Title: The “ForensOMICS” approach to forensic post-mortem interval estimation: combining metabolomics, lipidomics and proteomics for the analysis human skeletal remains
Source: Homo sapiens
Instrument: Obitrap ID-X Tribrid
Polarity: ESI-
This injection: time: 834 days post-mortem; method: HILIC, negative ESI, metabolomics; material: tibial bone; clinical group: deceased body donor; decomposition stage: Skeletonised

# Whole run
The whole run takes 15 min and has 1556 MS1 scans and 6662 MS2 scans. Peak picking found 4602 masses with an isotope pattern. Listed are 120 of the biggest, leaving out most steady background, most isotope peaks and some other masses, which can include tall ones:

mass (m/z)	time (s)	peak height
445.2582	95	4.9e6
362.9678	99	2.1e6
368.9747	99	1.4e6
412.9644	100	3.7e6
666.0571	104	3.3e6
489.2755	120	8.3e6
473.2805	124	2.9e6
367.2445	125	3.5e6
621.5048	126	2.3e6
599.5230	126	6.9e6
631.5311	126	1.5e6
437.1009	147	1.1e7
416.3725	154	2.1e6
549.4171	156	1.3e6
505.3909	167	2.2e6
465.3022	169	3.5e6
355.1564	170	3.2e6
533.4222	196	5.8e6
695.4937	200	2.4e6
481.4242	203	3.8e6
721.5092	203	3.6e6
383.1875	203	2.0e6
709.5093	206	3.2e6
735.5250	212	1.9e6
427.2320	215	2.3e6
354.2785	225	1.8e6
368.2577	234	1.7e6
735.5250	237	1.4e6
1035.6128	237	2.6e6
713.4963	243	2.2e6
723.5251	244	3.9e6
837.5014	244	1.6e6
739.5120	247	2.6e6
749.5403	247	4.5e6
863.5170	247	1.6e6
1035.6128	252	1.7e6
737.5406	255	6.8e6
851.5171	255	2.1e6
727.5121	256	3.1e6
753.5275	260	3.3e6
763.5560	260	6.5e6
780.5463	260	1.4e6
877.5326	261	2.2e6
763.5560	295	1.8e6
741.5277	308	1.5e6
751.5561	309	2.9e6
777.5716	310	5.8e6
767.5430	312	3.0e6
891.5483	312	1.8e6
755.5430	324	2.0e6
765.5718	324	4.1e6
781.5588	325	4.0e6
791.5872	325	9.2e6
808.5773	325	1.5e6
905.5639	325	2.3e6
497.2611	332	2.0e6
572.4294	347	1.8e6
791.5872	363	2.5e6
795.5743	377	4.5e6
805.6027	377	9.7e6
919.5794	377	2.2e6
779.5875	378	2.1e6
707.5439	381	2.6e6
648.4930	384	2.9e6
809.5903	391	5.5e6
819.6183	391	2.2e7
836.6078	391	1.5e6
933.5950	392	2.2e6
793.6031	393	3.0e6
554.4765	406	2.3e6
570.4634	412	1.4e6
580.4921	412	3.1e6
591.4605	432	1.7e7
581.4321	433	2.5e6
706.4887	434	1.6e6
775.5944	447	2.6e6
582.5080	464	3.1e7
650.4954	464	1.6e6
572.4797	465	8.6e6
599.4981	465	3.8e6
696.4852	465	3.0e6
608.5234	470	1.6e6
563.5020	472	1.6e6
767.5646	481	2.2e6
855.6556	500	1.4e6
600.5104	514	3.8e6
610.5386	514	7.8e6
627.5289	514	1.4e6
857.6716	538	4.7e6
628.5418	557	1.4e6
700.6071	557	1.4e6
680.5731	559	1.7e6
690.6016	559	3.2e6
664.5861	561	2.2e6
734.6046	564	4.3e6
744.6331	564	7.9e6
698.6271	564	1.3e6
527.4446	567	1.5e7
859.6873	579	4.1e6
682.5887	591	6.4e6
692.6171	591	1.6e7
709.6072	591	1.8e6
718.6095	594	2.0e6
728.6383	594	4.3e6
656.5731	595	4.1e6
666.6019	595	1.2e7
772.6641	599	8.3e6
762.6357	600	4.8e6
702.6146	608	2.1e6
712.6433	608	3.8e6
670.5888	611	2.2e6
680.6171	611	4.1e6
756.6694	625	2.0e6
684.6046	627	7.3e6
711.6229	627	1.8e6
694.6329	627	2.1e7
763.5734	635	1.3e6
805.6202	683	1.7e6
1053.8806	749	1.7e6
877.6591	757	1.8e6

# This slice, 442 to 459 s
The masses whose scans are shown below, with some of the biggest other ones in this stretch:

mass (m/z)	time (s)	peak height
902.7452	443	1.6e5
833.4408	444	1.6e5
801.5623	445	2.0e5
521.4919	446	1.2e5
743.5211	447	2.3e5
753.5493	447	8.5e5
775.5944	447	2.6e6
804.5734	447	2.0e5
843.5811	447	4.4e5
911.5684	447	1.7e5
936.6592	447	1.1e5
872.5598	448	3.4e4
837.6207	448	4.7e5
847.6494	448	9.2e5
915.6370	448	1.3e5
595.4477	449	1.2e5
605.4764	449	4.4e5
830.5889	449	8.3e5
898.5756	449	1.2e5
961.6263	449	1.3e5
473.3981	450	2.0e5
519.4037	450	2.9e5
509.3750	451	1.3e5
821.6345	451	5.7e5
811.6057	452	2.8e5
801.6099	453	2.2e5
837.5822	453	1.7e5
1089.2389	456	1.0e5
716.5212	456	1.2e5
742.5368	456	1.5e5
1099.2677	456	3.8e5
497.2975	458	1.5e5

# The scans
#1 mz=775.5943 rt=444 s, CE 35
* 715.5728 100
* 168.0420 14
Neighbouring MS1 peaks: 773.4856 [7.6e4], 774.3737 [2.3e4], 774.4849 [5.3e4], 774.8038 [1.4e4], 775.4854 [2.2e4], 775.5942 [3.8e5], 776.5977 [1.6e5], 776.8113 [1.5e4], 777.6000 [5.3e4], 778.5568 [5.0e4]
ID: [M+HCOO]- of SM 36:1;O2, C41H83N2O6P.
Annotated peaks:
- 715.5728 C40H80N2O6P-
- 168.0420 C4H11NO4P-

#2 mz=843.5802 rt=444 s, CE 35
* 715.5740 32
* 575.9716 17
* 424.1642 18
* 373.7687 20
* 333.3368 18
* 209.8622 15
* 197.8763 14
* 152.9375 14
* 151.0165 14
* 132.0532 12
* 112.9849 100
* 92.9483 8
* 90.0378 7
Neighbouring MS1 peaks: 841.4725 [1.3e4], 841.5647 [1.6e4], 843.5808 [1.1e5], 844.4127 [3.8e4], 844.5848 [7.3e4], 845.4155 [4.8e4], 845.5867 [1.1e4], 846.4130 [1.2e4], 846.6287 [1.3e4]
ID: Comes out with scan 1, and the two masses fit one molecule, C41H83N2O6P, as [M+HCOO]- there and [M+HCOO+HCOONa]- here. So this ion is probably C43H85N2NaO10P-.
Annotated peaks:
- 112.9849 C2H2NaO4-

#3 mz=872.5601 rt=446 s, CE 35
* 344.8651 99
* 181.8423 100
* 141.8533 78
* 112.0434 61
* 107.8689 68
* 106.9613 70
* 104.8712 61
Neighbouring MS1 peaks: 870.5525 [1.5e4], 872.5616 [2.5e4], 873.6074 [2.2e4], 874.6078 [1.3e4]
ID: Ion formula probably C44H84NNaO12P-. This ion alone may not settle the call. Much of the strong signal is not assigned to this ion.

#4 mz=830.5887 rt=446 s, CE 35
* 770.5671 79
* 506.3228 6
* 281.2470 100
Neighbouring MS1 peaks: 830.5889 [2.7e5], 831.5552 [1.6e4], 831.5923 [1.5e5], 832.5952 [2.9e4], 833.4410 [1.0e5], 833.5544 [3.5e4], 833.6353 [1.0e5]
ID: Level 3: PC 18:1_18:1 | C44H84NO8P | [M+HCOO]-.
Annotated peaks:
- 770.5671 C43H81NO8P-
- 506.3228 C25H49NO7P-
- 281.2470 C18H33O2-

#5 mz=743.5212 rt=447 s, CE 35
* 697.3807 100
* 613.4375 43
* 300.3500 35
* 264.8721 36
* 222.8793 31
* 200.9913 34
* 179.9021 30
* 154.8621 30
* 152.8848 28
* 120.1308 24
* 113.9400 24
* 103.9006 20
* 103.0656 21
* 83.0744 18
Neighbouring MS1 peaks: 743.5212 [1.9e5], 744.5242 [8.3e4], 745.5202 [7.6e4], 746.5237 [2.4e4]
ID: Ion formula probably C42H76ClO8-. This ion alone may not settle the call. Much of the strong signal is not assigned to this ion.

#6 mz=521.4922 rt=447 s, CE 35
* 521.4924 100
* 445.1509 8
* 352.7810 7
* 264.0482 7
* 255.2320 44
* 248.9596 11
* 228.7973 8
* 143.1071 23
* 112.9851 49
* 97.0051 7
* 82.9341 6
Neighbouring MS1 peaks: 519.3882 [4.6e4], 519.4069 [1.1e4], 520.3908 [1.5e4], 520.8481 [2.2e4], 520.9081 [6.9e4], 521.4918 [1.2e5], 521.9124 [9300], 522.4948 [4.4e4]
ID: Ion formula C34H65O3-; adduct and structure open. A better scan would help confirm this.

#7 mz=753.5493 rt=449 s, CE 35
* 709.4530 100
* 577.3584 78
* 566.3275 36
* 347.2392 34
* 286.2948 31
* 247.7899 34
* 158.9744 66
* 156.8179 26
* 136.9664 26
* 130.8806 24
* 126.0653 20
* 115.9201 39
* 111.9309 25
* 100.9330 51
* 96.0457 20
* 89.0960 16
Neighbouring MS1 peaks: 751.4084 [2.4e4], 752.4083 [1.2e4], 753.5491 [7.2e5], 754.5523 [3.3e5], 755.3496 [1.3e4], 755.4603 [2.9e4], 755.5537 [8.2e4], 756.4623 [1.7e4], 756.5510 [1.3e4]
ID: Ion formula C43H77O10-; adduct and structure open. A better scan would help confirm this. Much of the strong signal is not assigned to this ion.

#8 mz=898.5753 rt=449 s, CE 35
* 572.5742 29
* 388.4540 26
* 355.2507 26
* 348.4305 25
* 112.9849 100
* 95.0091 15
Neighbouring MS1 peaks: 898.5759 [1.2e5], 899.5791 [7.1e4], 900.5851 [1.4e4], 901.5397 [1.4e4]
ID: Elutes with scan 4, and the two masses fit one molecule, C44H84NO8P, as [M+HCOO]- there and [M+HCOO+HCOONa]- here. So this ion is probably C46H86NNaO12P-.
Annotated peaks:
- 112.9849 C2H2NaO4-

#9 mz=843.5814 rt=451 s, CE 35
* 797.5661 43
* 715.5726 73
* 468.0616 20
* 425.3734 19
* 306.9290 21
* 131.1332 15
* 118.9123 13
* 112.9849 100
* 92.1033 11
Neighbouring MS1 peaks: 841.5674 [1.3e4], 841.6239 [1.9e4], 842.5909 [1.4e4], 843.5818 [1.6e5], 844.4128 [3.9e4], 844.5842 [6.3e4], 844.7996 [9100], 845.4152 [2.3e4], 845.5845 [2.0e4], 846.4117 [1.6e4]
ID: Appears at about the same time as scan 1, and together they fit one molecule, C41H83N2O6P, as [M+HCOO]- there and [M+HCOO+HCOONa]- here. The ion is then C43H85N2NaO10P-.
Annotated peaks:
- 112.9849 C2H2NaO4-

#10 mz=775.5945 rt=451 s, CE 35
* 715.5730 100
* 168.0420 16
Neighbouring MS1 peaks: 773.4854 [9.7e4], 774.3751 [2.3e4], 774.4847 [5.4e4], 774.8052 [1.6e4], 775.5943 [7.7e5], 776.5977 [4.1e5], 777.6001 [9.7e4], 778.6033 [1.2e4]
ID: [M+HCOO]- of SM 36:1;O2, C41H83N2O6P.
Annotated peaks:
- 715.5730 C40H80N2O6P-
- 168.0420 C4H11NO4P-

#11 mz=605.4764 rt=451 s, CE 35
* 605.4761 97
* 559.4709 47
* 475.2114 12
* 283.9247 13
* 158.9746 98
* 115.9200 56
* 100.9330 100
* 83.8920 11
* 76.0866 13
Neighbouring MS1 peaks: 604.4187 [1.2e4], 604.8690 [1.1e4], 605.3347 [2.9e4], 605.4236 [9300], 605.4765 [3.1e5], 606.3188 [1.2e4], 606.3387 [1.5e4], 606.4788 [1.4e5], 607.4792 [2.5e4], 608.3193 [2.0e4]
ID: Precursor loses CH2O2 to 559.4709. Formula: undetermined. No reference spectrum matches.

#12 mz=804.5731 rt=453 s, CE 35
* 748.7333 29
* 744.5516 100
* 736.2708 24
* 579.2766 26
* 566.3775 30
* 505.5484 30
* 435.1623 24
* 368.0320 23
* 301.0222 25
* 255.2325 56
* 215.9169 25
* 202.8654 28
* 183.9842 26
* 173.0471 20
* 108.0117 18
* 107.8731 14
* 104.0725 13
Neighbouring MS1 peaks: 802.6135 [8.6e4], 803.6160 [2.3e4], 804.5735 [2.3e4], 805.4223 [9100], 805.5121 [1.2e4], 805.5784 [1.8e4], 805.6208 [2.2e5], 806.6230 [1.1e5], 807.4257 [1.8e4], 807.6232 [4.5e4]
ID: Ion formula probably C43H83NO10P-.

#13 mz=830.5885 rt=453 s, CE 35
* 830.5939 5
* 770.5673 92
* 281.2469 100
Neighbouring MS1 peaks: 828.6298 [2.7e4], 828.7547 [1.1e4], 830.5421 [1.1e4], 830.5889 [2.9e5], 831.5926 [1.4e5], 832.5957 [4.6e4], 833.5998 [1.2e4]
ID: Fragments are those of a phosphatidylcholine. Mass fits PC 18:1_18:1, C44H84NO8P, as [M+HCOO]-.
Annotated peaks:
- 830.5939 C45H85NO10P- precursor
- 770.5673 C43H81NO8P-
- 281.2469 C18H33O2-

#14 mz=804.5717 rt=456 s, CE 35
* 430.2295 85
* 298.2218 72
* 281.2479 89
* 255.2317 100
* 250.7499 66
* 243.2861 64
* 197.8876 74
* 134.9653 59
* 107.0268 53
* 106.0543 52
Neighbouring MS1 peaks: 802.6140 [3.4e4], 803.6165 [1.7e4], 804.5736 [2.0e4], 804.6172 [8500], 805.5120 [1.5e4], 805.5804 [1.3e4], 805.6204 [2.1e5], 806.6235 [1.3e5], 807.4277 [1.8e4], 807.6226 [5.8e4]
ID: Probably PC 34:1, C42H82NO8P, as [M+HCOO]-.
Annotated peaks:
- 281.2479 C18H33O2-
- 255.2317 C16H31O2-

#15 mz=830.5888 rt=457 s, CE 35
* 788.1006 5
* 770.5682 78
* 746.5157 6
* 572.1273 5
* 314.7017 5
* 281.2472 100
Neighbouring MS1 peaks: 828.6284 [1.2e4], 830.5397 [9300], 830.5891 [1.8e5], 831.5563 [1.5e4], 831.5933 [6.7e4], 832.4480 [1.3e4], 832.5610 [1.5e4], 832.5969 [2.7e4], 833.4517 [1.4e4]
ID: [M+HCOO]- of PC 18:1_18:1, C44H84NO8P (rule-based lipid annotation). Chain lengths come from the fragments; sn-positions and double-bond positions are open.
Annotated peaks:
- 770.5682 C43H81NO8P-
- 746.5157 C43H73NO7P-
- 281.2472 C18H33O2-

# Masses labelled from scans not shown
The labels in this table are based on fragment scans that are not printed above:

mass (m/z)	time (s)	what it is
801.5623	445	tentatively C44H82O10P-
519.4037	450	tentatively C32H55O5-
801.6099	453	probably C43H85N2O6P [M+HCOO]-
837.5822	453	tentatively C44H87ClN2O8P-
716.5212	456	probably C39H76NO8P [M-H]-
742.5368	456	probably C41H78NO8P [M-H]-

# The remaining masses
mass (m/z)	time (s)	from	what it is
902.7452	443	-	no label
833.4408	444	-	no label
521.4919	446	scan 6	probably C34H65O3-
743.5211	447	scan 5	tentatively C42H76ClO8- (the spectrum may be mixed)
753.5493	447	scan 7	probably C43H77O10- (the spectrum may be mixed)
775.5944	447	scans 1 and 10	SM 36:1;O2, C41H83N2O6P [M+HCOO]-
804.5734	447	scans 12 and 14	likely PC 34:1, C42H82NO8P [M+HCOO]-
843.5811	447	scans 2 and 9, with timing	probably [M+HCOO+HCOONa]- of the molecule that gives 775.5944 (SM 36:1;O2)
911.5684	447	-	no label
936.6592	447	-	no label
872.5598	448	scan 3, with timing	probably [M+HCOO+HCOONa]- of the molecule that gives 804.5734 (likely PC 34:1)
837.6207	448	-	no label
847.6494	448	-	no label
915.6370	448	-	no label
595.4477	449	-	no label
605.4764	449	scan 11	no label
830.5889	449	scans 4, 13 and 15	PC 18:1_18:1, C44H84NO8P [M+HCOO]-
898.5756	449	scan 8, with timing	probably [M+HCOO+HCOONa]- of the molecule that gives 830.5889 (PC 18:1_18:1)
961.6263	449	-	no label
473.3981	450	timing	probably [M-H]- of the molecule that gives 519.4037 (tentatively C31H54O3)
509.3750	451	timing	probably [M+Cl]- of the molecule that gives 519.4037 (tentatively C31H54O3)
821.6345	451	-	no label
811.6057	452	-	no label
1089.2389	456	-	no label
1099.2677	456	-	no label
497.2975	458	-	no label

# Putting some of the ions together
- At 447 s, 2 masses probably come from one molecule, SM 36:1;O2 (C41H83N2O6P): 775.5944 [M+HCOO]- and 843.5811 [M+HCOO+HCOONa]-.
- At 447 s, 2 masses probably come from one molecule, likely PC 34:1 (C42H82NO8P): 804.5734 [M+HCOO]- and 872.5598 [M+HCOO+HCOONa]-.
- At 449 s, 2 masses probably come from one molecule, PC 18:1_18:1 (C44H84NO8P): 830.5889 [M+HCOO]- and 898.5756 [M+HCOO+HCOONa]-.
- At 450 s, 3 masses probably come from one molecule, C31H54O3: 519.4037 [M+HCOO]-, 473.3981 [M-H]- and 509.3750 [M+Cl]-.